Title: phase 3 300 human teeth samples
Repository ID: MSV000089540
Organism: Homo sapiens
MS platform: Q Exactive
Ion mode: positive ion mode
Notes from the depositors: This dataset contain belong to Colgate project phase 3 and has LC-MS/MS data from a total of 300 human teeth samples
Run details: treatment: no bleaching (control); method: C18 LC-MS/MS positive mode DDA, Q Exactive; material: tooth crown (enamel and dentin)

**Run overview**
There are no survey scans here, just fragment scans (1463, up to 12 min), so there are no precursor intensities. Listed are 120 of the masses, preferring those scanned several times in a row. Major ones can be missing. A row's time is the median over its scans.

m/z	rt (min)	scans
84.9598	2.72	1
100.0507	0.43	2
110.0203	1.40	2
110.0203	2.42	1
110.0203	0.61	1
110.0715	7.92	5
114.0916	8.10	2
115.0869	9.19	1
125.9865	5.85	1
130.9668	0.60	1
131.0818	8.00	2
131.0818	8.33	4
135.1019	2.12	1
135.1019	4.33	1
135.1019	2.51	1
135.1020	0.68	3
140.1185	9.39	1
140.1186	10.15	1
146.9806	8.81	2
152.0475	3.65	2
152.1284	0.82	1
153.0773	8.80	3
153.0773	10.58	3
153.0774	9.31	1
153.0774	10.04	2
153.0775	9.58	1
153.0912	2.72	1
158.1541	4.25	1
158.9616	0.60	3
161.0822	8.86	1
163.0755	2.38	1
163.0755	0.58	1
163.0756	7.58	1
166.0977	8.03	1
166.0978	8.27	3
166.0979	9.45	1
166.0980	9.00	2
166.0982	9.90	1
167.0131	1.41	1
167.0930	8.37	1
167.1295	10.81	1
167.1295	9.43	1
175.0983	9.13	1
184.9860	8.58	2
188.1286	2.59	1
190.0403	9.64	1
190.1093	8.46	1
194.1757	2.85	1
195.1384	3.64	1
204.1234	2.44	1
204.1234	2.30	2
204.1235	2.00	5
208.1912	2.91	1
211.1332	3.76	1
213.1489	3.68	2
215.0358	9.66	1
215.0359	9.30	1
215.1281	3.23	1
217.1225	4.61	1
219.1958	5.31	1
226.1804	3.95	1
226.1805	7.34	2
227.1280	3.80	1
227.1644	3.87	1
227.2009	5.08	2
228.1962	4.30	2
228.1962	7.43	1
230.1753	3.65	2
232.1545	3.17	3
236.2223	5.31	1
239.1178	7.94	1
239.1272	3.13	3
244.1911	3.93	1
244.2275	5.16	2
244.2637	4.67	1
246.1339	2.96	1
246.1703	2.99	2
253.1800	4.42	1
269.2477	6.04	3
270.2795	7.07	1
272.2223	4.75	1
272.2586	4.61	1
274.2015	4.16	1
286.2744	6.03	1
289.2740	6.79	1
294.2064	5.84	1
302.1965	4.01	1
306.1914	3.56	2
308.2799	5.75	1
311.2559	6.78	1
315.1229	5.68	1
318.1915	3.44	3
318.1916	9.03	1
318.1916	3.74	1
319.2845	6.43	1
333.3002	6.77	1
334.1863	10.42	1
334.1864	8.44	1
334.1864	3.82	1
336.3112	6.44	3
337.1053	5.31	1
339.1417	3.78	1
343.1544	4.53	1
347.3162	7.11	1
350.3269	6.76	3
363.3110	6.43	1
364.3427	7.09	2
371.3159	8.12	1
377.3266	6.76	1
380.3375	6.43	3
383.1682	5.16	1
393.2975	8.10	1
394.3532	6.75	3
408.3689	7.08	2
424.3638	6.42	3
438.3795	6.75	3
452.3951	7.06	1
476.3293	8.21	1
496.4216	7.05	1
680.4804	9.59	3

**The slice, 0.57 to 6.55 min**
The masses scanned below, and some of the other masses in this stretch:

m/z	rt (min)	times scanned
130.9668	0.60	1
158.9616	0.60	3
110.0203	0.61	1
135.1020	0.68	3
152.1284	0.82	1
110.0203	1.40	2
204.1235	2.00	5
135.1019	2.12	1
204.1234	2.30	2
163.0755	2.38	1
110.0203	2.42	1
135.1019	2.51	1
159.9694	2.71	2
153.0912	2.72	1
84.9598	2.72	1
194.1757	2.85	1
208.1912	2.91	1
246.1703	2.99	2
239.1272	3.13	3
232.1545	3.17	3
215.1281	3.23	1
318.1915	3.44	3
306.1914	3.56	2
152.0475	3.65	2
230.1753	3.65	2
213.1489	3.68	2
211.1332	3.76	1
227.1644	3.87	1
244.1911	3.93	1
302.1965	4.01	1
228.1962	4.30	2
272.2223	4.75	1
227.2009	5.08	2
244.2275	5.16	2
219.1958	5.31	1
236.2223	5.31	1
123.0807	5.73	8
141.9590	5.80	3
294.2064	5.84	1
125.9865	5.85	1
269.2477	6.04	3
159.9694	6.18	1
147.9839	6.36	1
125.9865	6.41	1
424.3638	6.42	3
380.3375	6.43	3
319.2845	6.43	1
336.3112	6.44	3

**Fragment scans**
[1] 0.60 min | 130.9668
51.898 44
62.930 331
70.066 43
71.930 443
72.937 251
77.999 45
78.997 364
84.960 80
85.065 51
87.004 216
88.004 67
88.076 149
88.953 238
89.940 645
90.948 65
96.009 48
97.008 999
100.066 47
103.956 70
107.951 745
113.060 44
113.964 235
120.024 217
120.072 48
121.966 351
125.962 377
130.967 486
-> Not annotated.

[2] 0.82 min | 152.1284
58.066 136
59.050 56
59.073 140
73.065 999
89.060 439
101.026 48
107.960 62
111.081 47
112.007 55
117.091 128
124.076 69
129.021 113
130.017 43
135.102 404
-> [M+NH4]+ of C6H14O3; a weak lead is 2-(2-Ethoxyethoxy)ethanol, CCOCCOCCO or something close to it. Class: Organooxygen compounds.
Ranked candidates for C6H14O3 [M+NH4]+: 2-(2-Ethoxyethoxy)ethanol, CCOCCOCCO, p=40% | none of these, p=60%
Peaks: 135.102 C6H15O3+ | 117.091 C6H13O2+ | 89.060 C4H9O2+ | 73.065 C4H9O+ | 59.050 C3H7O+

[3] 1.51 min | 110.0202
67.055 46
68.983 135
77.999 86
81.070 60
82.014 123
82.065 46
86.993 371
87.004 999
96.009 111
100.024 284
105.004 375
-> Reads as inorganic or metal-containing ion.

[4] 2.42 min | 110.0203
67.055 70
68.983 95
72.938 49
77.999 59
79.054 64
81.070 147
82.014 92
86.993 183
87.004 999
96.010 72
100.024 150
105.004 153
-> Reads as inorganic or metal-containing ion.

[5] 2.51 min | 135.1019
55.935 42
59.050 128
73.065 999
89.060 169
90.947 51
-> Tentatively 2-(2-Ethoxyethoxy)ethanol, CCOCCOCCO (C6H14O3, [M+H]+). Class: Organooxygen compounds.
Ranked candidates for C6H14O3 [M+H]+: 2-(2-Ethoxyethoxy)ethanol, CCOCCOCCO, p=56% | none of these, p=44%
Peaks: 89.060 C4H9O2+ | 73.065 C4H9O+ | 59.050 C3H7O+

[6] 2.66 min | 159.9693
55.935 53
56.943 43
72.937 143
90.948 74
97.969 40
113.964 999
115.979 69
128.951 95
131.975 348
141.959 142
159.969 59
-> Reads as inorganic or metal-containing ion.

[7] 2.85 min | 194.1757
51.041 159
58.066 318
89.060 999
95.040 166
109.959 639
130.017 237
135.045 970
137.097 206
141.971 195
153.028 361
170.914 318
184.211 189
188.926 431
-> Unassigned.

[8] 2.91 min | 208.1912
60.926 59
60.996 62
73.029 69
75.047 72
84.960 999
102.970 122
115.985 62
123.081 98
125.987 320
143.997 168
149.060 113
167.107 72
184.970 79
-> Tentative composition C10H26NO3+. This spectrum alone may not be enough to confirm it. Much of the strong signal is not assigned to this ion.

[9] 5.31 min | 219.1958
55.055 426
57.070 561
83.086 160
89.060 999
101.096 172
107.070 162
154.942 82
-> Likely 1-[2-(2-butoxyethoxy)ethoxy]butane, CCCCOCCOCCOCCCC (C12H26O3, [M+H]+). Class: Organooxygen compounds.
Ranked candidates for C12H26O3 [M+H]+: 1-[2-(2-butoxyethoxy)ethoxy]butane, CCCCOCCOCCOCCCC, p=71% | none of these, p=29%
Peaks: 107.070 C4H11O3+ | 101.096 C6H13O+ (piece *CCOCCCC) | 83.086 C6H11+ | 57.070 C4H9+ (piece *CCCC) | 55.055 C4H7+

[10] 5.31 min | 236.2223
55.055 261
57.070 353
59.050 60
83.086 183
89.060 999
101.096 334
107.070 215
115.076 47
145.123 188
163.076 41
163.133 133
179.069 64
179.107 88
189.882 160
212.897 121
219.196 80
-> Comes out with scan 9, and the two masses fit one molecule, C12H26O3, as [M+H]+ there and [M+NH4]+ here. Likely 1-[2-(2-butoxyethoxy)ethoxy]butane, CCCCOCCOCCOCCCC (C12H26O3, [M+NH4]+).
Ranked candidates for C12H26O3 [M+NH4]+: 1-[2-(2-butoxyethoxy)ethoxy]butane, CCCCOCCOCCOCCCC, p=74% | none of these, p=26%
Peaks: 219.196 C12H27O3+ | 163.133 C8H19O3+ (piece *OCCOCCOCCCC) | 115.076 C6H11O2+ | 107.070 C4H11O3+ | 101.096 C6H13O+ (piece *CCOCCCC) | 83.086 C6H11+ | 59.050 C3H7O+ | 57.070 C4H9+ (piece *CCCC) | 55.055 C4H7+

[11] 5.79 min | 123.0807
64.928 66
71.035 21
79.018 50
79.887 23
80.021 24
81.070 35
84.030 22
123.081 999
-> Ion C8H11O+, likely [M+H]+ of C8H10O; structure open.

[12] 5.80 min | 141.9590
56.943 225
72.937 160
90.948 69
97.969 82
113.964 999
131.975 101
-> Reads as inorganic or metal-containing ion.

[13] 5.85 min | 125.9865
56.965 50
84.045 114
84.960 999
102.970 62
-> Likely calcium adduct ion: CaC3H4NO2+.

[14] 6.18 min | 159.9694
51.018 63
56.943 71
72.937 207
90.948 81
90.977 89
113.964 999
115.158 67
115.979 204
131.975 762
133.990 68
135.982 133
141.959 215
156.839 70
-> Reads as inorganic or metal-containing ion.

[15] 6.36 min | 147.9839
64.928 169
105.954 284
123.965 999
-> Reads as inorganic or metal-containing ion.

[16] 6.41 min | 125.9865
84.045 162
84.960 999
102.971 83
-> Likely calcium adduct ion: CaC3H4NO2+.

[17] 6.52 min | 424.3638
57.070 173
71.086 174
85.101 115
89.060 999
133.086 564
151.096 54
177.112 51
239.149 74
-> [M+NH4]+ of C22H46O6; a weak lead is Laureth-5, CCCCCCCCCCCCOCCOCCOCCOCCOCCO or something close to it.
Peaks: 239.149 C10H23O6+ | 151.096 C6H15O4+ | 85.101 C6H13+ | 71.086 C5H11+ | 57.070 C4H9+

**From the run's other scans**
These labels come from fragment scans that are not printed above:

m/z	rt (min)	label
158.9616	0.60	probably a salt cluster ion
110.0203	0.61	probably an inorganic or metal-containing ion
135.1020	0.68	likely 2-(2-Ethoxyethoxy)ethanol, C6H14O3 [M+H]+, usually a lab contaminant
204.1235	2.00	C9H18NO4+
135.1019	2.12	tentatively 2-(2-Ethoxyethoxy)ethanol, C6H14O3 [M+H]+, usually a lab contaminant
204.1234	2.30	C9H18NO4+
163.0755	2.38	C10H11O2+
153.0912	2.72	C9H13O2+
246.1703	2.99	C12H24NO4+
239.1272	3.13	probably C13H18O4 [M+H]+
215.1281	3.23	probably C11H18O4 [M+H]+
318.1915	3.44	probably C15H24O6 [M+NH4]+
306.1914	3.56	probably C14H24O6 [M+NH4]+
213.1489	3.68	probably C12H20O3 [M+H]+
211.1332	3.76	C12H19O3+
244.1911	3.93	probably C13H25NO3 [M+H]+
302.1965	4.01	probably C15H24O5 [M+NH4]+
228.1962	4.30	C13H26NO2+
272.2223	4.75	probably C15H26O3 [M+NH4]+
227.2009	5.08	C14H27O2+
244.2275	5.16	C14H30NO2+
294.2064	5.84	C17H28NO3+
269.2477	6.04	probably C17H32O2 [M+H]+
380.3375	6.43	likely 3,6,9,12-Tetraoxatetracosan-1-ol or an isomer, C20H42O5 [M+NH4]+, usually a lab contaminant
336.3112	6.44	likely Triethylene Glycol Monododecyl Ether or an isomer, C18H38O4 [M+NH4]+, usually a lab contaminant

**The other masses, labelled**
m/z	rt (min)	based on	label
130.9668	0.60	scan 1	no label
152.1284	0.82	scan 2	tentatively 2-(2-Ethoxyethoxy)ethanol or an isomer, C6H14O3 [M+NH4]+, usually a lab contaminant
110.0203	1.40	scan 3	probably an inorganic or metal-containing ion
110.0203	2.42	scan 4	probably an inorganic or metal-containing ion
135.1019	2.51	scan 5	tentatively 2-(2-Ethoxyethoxy)ethanol, C6H14O3 [M+H]+, usually a lab contaminant
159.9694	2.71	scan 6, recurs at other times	probably an inorganic or metal-containing ion (perhaps background, or a peak's tail)
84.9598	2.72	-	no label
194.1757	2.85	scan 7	no label
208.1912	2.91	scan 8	tentatively C10H26NO3+ (the spectrum may be mixed)
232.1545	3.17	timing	probably [M+NH4]+ of the molecule that gives 215.1281 (C11H18O4)
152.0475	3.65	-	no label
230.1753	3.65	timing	probably [M+NH4]+ of the molecule that gives 213.1489 (C12H20O3)
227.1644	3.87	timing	probably [M+H-NH3]+ of the molecule that gives 244.1911 (C13H25NO3)
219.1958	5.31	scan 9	likely 1-[2-(2-butoxyethoxy)ethoxy]butane, C12H26O3 [M+H]+, usually a lab contaminant
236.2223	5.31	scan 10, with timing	probably [M+NH4]+ of the molecule that gives 219.1958 (likely 1-[2-(2-butoxyethoxy)ethoxy]butane), usually a lab contaminant
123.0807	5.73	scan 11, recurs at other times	probably C8H10O [M+H]+ (perhaps background, or a peak's tail)
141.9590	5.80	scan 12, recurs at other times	probably an inorganic or metal-containing ion (perhaps background, or a peak's tail)
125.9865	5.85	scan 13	probably a calcium adduct ion
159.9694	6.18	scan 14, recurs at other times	probably an inorganic or metal-containing ion (perhaps background, or a peak's tail)
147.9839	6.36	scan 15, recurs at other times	probably an inorganic or metal-containing ion (perhaps background, or a peak's tail)
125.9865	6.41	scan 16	probably a calcium adduct ion
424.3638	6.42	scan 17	tentatively Laureth-5 or an isomer, C22H46O6 [M+NH4]+, usually a lab contaminant
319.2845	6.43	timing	probably [M+H]+ of the molecule that gives 336.3112 (likely Triethylene Glycol Monododecyl Ether or an isomer), usually a lab contaminant

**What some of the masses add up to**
- At 3.23 min, 2 masses probably come from one molecule, C11H18O4: 215.1281 [M+H]+ and 232.1545 [M+NH4]+.
- At 3.68 min, 2 masses probably come from one molecule, C12H20O3: 213.1489 [M+H]+ and 230.1753 [M+NH4]+.
- At 3.93 min, 2 masses probably come from one molecule, C13H25NO3: 244.1911 [M+H]+ and 227.1644 [M+H-NH3]+.
- At 5.31 min, 2 masses probably come from one molecule, likely 1-[2-(2-butoxyethoxy)ethoxy]butane (C12H26O3), usually a lab contaminant: 219.1958 [M+H]+ and 236.2223 [M+NH4]+.
- At 6.44 min, 2 masses probably come from one molecule, likely Triethylene Glycol Monododecyl Ether or an isomer (C18H38O4), usually a lab contaminant: 336.3112 [M+NH4]+ and 319.2845 [M+H]+.